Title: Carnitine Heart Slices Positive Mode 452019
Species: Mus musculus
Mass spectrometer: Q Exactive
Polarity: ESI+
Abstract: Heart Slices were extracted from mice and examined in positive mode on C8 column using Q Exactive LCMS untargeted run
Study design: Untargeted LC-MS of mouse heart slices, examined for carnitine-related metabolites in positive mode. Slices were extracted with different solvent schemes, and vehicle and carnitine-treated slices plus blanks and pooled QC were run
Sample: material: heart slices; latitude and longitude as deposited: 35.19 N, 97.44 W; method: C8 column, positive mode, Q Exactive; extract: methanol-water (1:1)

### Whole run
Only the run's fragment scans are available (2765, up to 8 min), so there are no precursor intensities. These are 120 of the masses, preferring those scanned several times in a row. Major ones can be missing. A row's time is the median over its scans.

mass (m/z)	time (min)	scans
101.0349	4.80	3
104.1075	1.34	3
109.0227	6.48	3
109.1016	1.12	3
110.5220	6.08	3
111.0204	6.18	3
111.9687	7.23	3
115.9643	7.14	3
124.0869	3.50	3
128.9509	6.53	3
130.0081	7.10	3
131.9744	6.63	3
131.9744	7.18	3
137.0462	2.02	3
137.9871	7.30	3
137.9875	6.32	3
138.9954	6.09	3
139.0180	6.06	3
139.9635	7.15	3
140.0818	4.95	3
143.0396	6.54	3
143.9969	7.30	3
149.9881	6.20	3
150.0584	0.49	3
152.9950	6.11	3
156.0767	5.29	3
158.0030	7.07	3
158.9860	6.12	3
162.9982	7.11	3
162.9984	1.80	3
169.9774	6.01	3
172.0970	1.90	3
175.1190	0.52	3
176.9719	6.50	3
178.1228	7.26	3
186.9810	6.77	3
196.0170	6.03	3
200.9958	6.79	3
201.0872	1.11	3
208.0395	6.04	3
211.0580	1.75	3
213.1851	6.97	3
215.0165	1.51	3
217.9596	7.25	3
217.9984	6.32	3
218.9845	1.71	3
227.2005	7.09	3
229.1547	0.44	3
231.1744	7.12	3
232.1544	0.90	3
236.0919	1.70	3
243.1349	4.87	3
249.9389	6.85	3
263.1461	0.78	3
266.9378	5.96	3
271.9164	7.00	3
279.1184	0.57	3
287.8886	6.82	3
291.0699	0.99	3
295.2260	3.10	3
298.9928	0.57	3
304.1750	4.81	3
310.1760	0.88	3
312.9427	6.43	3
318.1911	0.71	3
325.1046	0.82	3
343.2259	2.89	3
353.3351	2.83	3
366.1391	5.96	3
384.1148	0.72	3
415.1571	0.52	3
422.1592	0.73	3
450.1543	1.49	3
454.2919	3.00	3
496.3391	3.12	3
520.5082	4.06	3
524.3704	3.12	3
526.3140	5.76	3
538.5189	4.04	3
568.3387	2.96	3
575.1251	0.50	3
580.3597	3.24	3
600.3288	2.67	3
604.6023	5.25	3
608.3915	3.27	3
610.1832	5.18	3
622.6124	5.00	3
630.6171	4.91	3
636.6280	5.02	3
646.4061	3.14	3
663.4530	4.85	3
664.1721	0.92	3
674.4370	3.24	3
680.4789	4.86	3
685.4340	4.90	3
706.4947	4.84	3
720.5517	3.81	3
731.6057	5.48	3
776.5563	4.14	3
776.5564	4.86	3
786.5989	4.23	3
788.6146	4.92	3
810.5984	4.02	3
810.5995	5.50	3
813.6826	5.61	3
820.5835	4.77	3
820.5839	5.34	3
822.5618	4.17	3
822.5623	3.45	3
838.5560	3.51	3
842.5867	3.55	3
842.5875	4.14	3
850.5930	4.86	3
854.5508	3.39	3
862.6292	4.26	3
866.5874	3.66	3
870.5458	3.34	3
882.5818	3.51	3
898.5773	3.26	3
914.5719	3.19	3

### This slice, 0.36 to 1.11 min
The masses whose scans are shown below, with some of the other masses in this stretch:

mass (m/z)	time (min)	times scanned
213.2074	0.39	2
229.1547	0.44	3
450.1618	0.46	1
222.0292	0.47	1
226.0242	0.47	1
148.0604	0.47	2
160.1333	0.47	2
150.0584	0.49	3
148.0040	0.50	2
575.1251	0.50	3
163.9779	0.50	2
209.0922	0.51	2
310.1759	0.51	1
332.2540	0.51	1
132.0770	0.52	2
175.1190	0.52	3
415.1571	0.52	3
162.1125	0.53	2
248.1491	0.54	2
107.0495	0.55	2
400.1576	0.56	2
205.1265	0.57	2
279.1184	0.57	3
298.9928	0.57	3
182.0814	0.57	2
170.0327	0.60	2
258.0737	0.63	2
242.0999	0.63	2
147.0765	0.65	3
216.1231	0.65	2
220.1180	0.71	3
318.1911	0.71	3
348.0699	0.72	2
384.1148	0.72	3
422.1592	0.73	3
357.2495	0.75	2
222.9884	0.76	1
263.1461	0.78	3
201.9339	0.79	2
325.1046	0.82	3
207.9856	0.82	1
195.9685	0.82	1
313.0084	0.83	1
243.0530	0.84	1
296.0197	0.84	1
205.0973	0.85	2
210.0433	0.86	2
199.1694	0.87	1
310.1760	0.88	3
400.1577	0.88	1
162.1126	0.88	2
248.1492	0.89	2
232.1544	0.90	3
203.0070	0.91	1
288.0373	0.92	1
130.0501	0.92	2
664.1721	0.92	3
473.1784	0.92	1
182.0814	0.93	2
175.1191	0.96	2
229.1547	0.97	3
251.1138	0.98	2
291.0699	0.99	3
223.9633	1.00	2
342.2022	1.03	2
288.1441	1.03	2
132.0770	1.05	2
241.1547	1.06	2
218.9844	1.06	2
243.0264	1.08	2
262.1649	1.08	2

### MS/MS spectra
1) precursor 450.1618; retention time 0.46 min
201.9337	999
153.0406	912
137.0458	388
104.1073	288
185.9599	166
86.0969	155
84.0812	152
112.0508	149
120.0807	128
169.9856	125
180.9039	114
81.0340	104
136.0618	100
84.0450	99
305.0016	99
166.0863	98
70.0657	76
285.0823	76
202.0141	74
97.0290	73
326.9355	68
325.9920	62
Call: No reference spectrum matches. No confident formula. Fragments with one fitting formula: 120.0807 C8H10N+, 112.0508 C4H6N3O+, 104.1073 C5H14NO+, 97.0290 C5H5O2+, 86.0969 C5H12N+, 84.0812 C5H10N+, 84.0450 C4H6NO+, 81.0340 C5H5O+, 70.0657 C4H8N+. Possible markers: 104.1073 (choline), 84.0812 (lysine or pipecolate immonium).

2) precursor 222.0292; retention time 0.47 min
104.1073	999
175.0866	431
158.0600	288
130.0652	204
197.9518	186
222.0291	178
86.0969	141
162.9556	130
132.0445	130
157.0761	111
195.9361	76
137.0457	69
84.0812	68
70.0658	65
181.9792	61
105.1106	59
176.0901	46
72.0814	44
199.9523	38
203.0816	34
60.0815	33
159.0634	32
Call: Tentative composition C5H14KNO4P+. A better scan would help confirm this.

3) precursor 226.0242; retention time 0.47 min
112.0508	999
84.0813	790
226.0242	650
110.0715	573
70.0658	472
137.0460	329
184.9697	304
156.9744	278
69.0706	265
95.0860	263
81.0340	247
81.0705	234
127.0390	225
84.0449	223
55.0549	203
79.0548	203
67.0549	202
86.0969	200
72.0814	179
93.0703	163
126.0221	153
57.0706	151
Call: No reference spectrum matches. No confident formula. Fragments with one fitting formula: 112.0508 C4H6N3O+.

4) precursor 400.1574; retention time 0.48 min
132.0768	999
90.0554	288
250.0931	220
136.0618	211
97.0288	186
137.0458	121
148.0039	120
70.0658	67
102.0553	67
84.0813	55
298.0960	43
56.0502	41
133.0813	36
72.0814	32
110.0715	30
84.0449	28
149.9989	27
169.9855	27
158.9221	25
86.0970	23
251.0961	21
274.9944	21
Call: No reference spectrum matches. No confident formula. Fragments with one fitting formula: 102.0553 C4H8NO2+, 97.0288 C5H5O2+, 90.0554 C3H8NO2+, 84.0813 C5H10N+, 70.0658 C4H8N+.

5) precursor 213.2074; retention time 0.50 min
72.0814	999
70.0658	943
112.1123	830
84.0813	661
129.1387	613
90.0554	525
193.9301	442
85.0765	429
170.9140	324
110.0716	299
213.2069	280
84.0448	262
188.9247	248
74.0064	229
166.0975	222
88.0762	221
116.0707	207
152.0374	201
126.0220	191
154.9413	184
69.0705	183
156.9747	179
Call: Tentative composition C11H25N4+. This spectrum alone may not be enough to confirm it.
Assigned peaks:
  69.0705 C5H9+ (loss of C6H16N4)
  70.0658 C4H8N+ (loss of C7H17N3)
  72.0814 C4H10N+ (loss of C7H15N3)
  84.0813 C5H10N+ (loss of C6H15N3)
  85.0765 C4H9N2+ (loss of C7H16N2)
  110.0716 C5H8N3+
  112.1123 C7H14N+ (loss of C4H11N3)
  129.1387 C7H17N2+ (loss of C4H8N2)
  213.2069 C11H25N4+ (precursor)

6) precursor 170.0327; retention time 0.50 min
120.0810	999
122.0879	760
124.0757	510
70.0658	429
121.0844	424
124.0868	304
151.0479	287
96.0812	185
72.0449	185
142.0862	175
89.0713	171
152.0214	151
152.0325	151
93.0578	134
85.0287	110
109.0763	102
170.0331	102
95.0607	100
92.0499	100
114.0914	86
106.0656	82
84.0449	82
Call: The ion is C4H9KN3O2+. Another ion of the same compound would help confirm this. Much of the strong signal is not assigned to this ion.

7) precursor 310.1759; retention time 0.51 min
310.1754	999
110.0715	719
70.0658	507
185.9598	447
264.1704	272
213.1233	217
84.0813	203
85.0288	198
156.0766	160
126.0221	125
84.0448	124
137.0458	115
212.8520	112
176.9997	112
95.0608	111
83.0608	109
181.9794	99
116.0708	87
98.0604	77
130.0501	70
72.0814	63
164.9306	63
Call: Tentatively Pro-Pro-Pro, O=C(O)C1CCCN1C(=O)C1CCCN1C(=O)C1CCCN1 or a related isomer (C15H23N3O4, [M+H]+).
Assigned peaks:
  70.0658 C4H8N+
  72.0814 C4H10N+
  83.0608 C4H7N2+
  84.0448 C4H6NO+
  84.0813 C5H10N+
  85.0288 C4H5O2+
  95.0608 C5H7N2+
  98.0604 C5H8NO+
  110.0715 C5H8N3+
  116.0708 C5H10NO2+ (loss of C10H14N2O2)
  130.0501 C5H8NO3+ (loss of C10H16N2O)
  156.0766 C6H10N3O2+ (loss of C9H14O2)
  213.1233 C10H17N2O3+ (loss of C5H7NO)
  264.1704 C14H22N3O2+ (loss of CH2O2)
  310.1754 C15H24N3O4+ (precursor)

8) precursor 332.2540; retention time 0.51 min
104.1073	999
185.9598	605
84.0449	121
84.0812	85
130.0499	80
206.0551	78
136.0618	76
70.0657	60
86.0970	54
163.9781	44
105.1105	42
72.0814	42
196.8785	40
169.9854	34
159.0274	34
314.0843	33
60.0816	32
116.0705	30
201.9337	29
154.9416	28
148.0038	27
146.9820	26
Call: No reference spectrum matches. No confident formula. Fragments with one fitting formula: 130.0499 C5H8NO3+, 104.1073 C5H14NO+, 86.0970 C5H12N+, 84.0812 C5H10N+, 84.0449 C4H6NO+, 70.0657 C4H8N+. Possible markers: 104.1073 (choline).

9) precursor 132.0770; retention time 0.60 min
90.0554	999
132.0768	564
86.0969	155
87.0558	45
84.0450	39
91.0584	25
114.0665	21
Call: [M+H]+ of C4H9N3O2, probably Creatine, CN(CC(=O)O)C(=N)N. Likely class: Carboxylic acids and derivatives.
Assigned peaks:
  87.0558 C3H7N2O+ (loss of CH3NO)
  90.0554 C3H8NO2+ (loss of CH2N2)
  132.0768 C4H10N3O2+ (precursor)
Candidates for C4H9N3O2 [M+H]+, with the chance of each:
  Creatine, CN(CC(=O)O)C(=N)N: 0.89
  none of these: 0.11

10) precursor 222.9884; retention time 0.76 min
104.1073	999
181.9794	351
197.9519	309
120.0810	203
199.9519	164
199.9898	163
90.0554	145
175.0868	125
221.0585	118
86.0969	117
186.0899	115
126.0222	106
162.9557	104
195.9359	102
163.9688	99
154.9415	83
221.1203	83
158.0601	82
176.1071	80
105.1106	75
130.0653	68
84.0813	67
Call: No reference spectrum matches. No confident formula.

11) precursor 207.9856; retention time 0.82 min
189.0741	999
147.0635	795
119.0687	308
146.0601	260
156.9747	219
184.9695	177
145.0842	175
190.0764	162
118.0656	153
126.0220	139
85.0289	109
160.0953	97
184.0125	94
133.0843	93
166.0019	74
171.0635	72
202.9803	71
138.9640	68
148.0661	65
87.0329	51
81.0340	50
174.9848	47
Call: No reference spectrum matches. No confident formula.

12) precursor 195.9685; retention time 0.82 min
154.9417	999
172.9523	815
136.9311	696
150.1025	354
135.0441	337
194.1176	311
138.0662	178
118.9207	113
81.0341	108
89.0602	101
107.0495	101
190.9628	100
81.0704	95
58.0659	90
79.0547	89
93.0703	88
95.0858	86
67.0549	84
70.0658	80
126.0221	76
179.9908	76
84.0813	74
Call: Reads as metal adduct ion.

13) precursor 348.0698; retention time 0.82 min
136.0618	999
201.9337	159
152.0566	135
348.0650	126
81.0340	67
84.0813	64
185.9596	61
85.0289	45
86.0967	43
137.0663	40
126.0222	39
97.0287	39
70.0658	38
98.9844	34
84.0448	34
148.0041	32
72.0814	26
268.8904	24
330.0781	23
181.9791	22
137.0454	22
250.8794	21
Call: Likely 3'-AMP, Nc1ncnc2c1ncn2C1OC(CO)C(OP(=O)(O)O)C1O or a close isomer (C10H14N5O7P, [M+H]+). Likely class: Purine nucleotides.
Assigned peaks:
  81.0340 C5H5O+
  84.0813 C5H10N+
  85.0289 C4H5O2+
  86.0967 C5H12N+

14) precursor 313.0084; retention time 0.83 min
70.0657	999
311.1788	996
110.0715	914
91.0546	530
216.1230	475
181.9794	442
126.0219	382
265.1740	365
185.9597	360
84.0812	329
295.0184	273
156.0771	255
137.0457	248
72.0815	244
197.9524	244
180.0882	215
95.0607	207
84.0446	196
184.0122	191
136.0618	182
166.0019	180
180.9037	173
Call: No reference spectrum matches. No confident formula. Fragments with one fitting formula: 110.0715 C5H8N3+, 95.0607 C5H7N2+, 91.0546 C7H7+, 84.0812 C5H10N+, 84.0446 C4H6NO+, 72.0815 C4H10N+, 70.0657 C4H8N+. Possible markers: 110.0715 (histidine immonium), 91.0546 (benzyl or tropylium), 84.0812 (lysine or pipecolate immonium).

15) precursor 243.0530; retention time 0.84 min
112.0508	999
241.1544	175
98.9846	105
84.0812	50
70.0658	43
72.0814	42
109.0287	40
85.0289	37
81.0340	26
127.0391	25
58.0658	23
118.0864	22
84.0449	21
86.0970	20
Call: Tentative composition C11H12KN2O2+. Another ion of the same compound would help confirm this.

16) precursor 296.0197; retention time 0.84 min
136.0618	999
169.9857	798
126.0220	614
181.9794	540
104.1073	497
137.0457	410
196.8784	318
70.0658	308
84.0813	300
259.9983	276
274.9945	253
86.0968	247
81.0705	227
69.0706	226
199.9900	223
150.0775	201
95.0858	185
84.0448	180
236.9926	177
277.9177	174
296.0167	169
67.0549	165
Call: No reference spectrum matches. No confident formula. Fragments with one fitting formula: 95.0858 C7H11+, 86.0968 C5H12N+, 84.0813 C5H10N+, 84.0448 C4H6NO+, 81.0705 C6H9+, 70.0658 C4H8N+, 69.0706 C5H9+, 67.0549 C5H7+. Possible markers: 86.0968 (leucine or isoleucine immonium), 84.0813 (lysine or pipecolate immonium), 84.0448 (glutamate or glutamine fragment).

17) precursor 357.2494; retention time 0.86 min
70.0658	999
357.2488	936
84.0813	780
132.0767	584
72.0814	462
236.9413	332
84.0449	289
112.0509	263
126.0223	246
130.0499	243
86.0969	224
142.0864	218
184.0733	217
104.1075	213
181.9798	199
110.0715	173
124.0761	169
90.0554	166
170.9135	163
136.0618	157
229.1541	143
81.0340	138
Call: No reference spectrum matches. Tentative formulas, best first: C17H33N4O4+ 0.23. Fragments with one fitting formula: 130.0499 C5H8NO3+, 124.0761 C7H10NO+, 112.0509 C4H6N3O+, 110.0715 C5H8N3+, 104.1075 C5H14NO+, 90.0554 C3H8NO2+, 86.0969 C5H12N+, 84.0813 C5H10N+, 84.0449 C4H6NO+, 81.0340 C5H5O+, 72.0814 C4H10N+, 70.0658 C4H8N+. Possible markers: 110.0715 (histidine immonium), 104.1075 (choline), 84.0813 (lysine or pipecolate immonium).

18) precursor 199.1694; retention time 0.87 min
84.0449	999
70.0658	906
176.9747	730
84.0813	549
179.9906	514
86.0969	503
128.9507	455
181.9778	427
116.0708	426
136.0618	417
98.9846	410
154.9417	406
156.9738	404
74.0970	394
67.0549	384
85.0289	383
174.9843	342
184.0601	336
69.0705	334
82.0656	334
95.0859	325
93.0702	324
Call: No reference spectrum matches. No confident formula. Fragments with one fitting formula: 95.0859 C7H11+, 85.0289 C4H5O2+, 69.0705 C5H9+, 67.0549 C5H7+.

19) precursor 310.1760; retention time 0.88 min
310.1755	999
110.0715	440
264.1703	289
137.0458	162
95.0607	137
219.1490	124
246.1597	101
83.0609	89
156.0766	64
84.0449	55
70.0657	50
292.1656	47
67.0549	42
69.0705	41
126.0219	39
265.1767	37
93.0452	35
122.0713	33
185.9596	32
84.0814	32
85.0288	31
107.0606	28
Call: Tentative composition C15H24N3O4+.
Assigned peaks:
  67.0549 C5H7+
  69.0705 C5H9+
  70.0657 C4H8N+
  83.0609 C4H7N2+
  84.0449 C4H6NO+
  84.0814 C5H10N+
  85.0288 C4H5O2+
  93.0452 C5H5N2+
  95.0607 C5H7N2+
  107.0606 C6H7N2+
  110.0715 C5H8N3+
  122.0713 C6H8N3+ (loss of C9H16O4)
  156.0766 C6H10N3O2+ (loss of C9H14O2)
  219.1490 C13H19N2O+ (loss of C2H5NO3)
  246.1597 C14H20N3O+ (loss of CH2O2 + H2O)
  264.1703 C14H22N3O2+ (loss of CH2O2)
  292.1656 C15H22N3O3+ (loss of H2O)
  310.1755 C15H24N3O4+ (precursor)

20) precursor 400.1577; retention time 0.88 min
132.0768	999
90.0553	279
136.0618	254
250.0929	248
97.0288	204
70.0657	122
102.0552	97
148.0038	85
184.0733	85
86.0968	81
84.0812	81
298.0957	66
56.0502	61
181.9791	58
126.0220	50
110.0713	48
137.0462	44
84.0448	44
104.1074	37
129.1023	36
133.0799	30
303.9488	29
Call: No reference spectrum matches. No confident formula. Fragments with one fitting formula: 102.0552 C4H8NO2+, 97.0288 C5H5O2+, 90.0553 C3H8NO2+, 86.0968 C5H12N+, 84.0812 C5H10N+, 70.0657 C4H8N+, 56.0502 C3H6N+.

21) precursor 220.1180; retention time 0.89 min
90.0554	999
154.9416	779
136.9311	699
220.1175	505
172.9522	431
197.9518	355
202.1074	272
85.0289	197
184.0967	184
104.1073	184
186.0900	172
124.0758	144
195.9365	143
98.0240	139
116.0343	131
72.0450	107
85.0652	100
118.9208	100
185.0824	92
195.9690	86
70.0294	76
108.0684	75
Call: [M+H]+ of C9H17NO5, probably pantothenic acid, CC(C)(CO)C(O)C(=O)NCCC(=O)O. Likely class: Organooxygen compounds.
Assigned peaks:
  70.0294 C3H4NO+ (loss of C6H14O4)
  72.0450 C3H6NO+ (loss of C6H12O4)
  85.0289 C4H5O2+ (loss of C5H13NO3)
  85.0652 C5H9O+ (loss of C4H9NO4)
  90.0554 C3H8NO2+ (loss of C6H10O3)
  98.0240 C4H4NO2+
  104.1073 C5H14NO+ (loss of C4H4O4)
  116.0343 C4H6NO3+ from *C(=O)NCCC(=O)O
  124.0758 C7H10NO+
  184.0967 C9H14NO3+ (loss of 2 H2O)
  185.0824 C9H13O4+ (loss of H2O + NH3)
  202.1074 C9H16NO4+ (loss of H2O)
  220.1175 C9H18NO5+ (precursor)
Candidates for C9H17NO5 [M+H]+, with the chance of each:
  pantothenic acid, CC(C)(CO)C(O)C(=O)NCCC(=O)O: 0.86
  none of these: 0.14

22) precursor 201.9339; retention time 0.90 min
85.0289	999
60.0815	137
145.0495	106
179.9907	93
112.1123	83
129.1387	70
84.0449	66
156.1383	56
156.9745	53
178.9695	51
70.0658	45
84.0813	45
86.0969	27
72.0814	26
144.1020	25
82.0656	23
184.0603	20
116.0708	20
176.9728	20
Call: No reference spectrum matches. No confident formula.

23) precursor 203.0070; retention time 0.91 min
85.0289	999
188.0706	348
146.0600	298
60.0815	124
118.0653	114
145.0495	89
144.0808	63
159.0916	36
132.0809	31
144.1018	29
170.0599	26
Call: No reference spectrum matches. No confident formula.

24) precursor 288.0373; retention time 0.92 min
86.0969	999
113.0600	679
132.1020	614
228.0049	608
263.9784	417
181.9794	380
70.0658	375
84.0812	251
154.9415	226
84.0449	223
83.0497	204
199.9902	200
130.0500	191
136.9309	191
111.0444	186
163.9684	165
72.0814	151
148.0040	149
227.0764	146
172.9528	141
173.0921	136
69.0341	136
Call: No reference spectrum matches. Tentative formulas, best first: C7H14NO9S+ 0.13. Fragments with one fitting formula: 130.0500 C5H8NO3+, 113.0600 C6H9O2+, 111.0444 C6H7O2+, 86.0969 C5H12N+, 84.0812 C5H10N+, 84.0449 C4H6NO+, 83.0497 C5H7O+, 72.0814 C4H10N+, 70.0658 C4H8N+, 69.0341 C4H5O+. Possible markers: 84.0812 (lysine or pipecolate immonium), 84.0449 (glutamate or glutamine fragment), 70.0658 (proline immonium).

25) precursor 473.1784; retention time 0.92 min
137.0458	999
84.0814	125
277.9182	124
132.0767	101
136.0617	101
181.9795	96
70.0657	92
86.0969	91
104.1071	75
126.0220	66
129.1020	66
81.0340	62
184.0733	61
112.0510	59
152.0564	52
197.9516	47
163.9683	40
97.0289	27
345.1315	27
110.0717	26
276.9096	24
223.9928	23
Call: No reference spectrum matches. No confident formula. Fragments with one fitting formula: 104.1071 C5H14NO+, 86.0969 C5H12N+, 84.0814 C5H10N+, 81.0340 C5H5O+, 70.0657 C4H8N+.

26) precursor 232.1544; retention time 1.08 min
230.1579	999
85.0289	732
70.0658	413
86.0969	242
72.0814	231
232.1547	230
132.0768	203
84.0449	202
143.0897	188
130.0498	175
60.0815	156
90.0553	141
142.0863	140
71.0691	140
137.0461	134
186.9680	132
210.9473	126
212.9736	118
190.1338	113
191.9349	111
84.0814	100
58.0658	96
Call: Fragments are those of a acylcarnitine. Mass fits CAR 4:0, C11H21NO4, as [M+H]+.
Assigned peaks:
  58.0658 C3H8N+ (loss of C8H14O4)
  60.0815 C3H10N+ (loss of C8H12O4)
  70.0658 C4H8N+ (loss of C7H14O4)
  72.0814 C4H10N+ (loss of C7H12O4)
  84.0449 C4H6NO+ (loss of C7H16O3)
  84.0814 C5H10N+ (loss of C6H12O4)
  85.0289 C4H5O2+ (loss of C7H17NO2)
  86.0969 C5H12N+ (loss of C6H10O4)
  90.0553 C3H8NO2+ (loss of C8H14O2)
  130.0498 C5H8NO3+ (loss of C6H14O)
  142.0863 C7H12NO2+ (loss of C4H10O2)
  232.1547 C11H22NO4+ (precursor)

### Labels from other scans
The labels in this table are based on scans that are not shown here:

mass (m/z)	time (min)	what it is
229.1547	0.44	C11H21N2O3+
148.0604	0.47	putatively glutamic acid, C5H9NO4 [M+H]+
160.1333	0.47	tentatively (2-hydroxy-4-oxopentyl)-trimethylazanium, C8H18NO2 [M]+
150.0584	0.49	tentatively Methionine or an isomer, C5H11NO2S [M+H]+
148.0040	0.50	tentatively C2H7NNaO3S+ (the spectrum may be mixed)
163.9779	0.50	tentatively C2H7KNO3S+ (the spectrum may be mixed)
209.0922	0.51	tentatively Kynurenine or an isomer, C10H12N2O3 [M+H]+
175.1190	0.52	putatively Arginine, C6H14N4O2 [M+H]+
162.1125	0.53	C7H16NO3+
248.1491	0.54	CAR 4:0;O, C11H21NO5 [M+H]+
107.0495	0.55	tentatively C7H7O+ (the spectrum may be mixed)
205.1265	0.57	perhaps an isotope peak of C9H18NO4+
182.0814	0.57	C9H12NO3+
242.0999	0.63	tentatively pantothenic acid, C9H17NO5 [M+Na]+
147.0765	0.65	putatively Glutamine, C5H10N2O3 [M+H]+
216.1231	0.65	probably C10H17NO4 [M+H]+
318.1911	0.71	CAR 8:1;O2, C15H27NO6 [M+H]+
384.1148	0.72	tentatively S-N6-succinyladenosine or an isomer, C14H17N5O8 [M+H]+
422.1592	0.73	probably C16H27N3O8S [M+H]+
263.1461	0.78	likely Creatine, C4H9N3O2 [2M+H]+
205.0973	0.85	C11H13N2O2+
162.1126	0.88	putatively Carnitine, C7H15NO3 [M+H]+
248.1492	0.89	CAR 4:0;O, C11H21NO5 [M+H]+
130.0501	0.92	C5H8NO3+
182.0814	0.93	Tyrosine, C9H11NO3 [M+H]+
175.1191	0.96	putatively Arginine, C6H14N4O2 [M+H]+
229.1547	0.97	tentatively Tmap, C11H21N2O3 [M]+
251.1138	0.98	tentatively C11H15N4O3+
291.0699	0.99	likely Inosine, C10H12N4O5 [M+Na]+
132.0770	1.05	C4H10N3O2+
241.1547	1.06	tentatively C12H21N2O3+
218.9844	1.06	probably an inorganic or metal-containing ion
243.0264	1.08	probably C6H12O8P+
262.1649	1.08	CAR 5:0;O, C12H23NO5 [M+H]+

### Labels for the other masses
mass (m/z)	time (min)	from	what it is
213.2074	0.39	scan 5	tentatively C11H25N4+
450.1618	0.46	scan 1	not assigned
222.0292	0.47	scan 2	tentatively C5H14KNO4P+
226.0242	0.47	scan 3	not assigned
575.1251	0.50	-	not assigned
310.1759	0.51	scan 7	tentatively Pro-Pro-Pro or an isomer, C15H23N3O4 [M+H]+
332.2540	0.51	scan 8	not assigned
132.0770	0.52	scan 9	likely Creatine, C4H9N3O2 [M+H]+
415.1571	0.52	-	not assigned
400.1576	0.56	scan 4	not assigned
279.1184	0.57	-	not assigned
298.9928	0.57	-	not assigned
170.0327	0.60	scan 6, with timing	probably [M+K]+ of the molecule that gives 132.0770 (likely Creatine)
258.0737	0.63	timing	probably [M+K]+ of the molecule that gives 242.0999 (tentatively pantothenic acid)
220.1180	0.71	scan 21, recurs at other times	likely pantothenic acid, C9H17NO5 [M+H]+ (perhaps background, or a peak's tail)
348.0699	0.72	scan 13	likely 3'-AMP or an isomer, C10H14N5O7P [M+H]+
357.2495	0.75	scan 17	not assigned
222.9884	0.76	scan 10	not assigned
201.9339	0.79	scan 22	not assigned
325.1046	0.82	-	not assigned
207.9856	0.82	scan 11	not assigned
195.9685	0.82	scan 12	probably a metal adduct ion
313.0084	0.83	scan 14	not assigned
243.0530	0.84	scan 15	tentatively C11H12KN2O2+
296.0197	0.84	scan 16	not assigned
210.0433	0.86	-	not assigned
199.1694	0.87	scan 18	not assigned
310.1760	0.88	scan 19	tentatively C15H24N3O4+
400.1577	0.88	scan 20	not assigned
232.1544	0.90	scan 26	CAR 4:0, C11H21NO4 [M+H]+
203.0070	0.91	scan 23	not assigned
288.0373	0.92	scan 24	not assigned
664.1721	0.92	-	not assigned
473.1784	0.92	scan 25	not assigned
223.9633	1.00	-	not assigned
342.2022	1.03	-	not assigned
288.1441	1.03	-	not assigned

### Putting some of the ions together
- At 0.52 min, 2 masses probably come from one molecule, likely Creatine (C4H9N3O2): 132.0770 [M+H]+ and 170.0327 [M+K]+.
- At 0.63 min, 2 masses probably come from one molecule, tentatively pantothenic acid (C9H17NO5): 242.0999 [M+Na]+ and 258.0737 [M+K]+.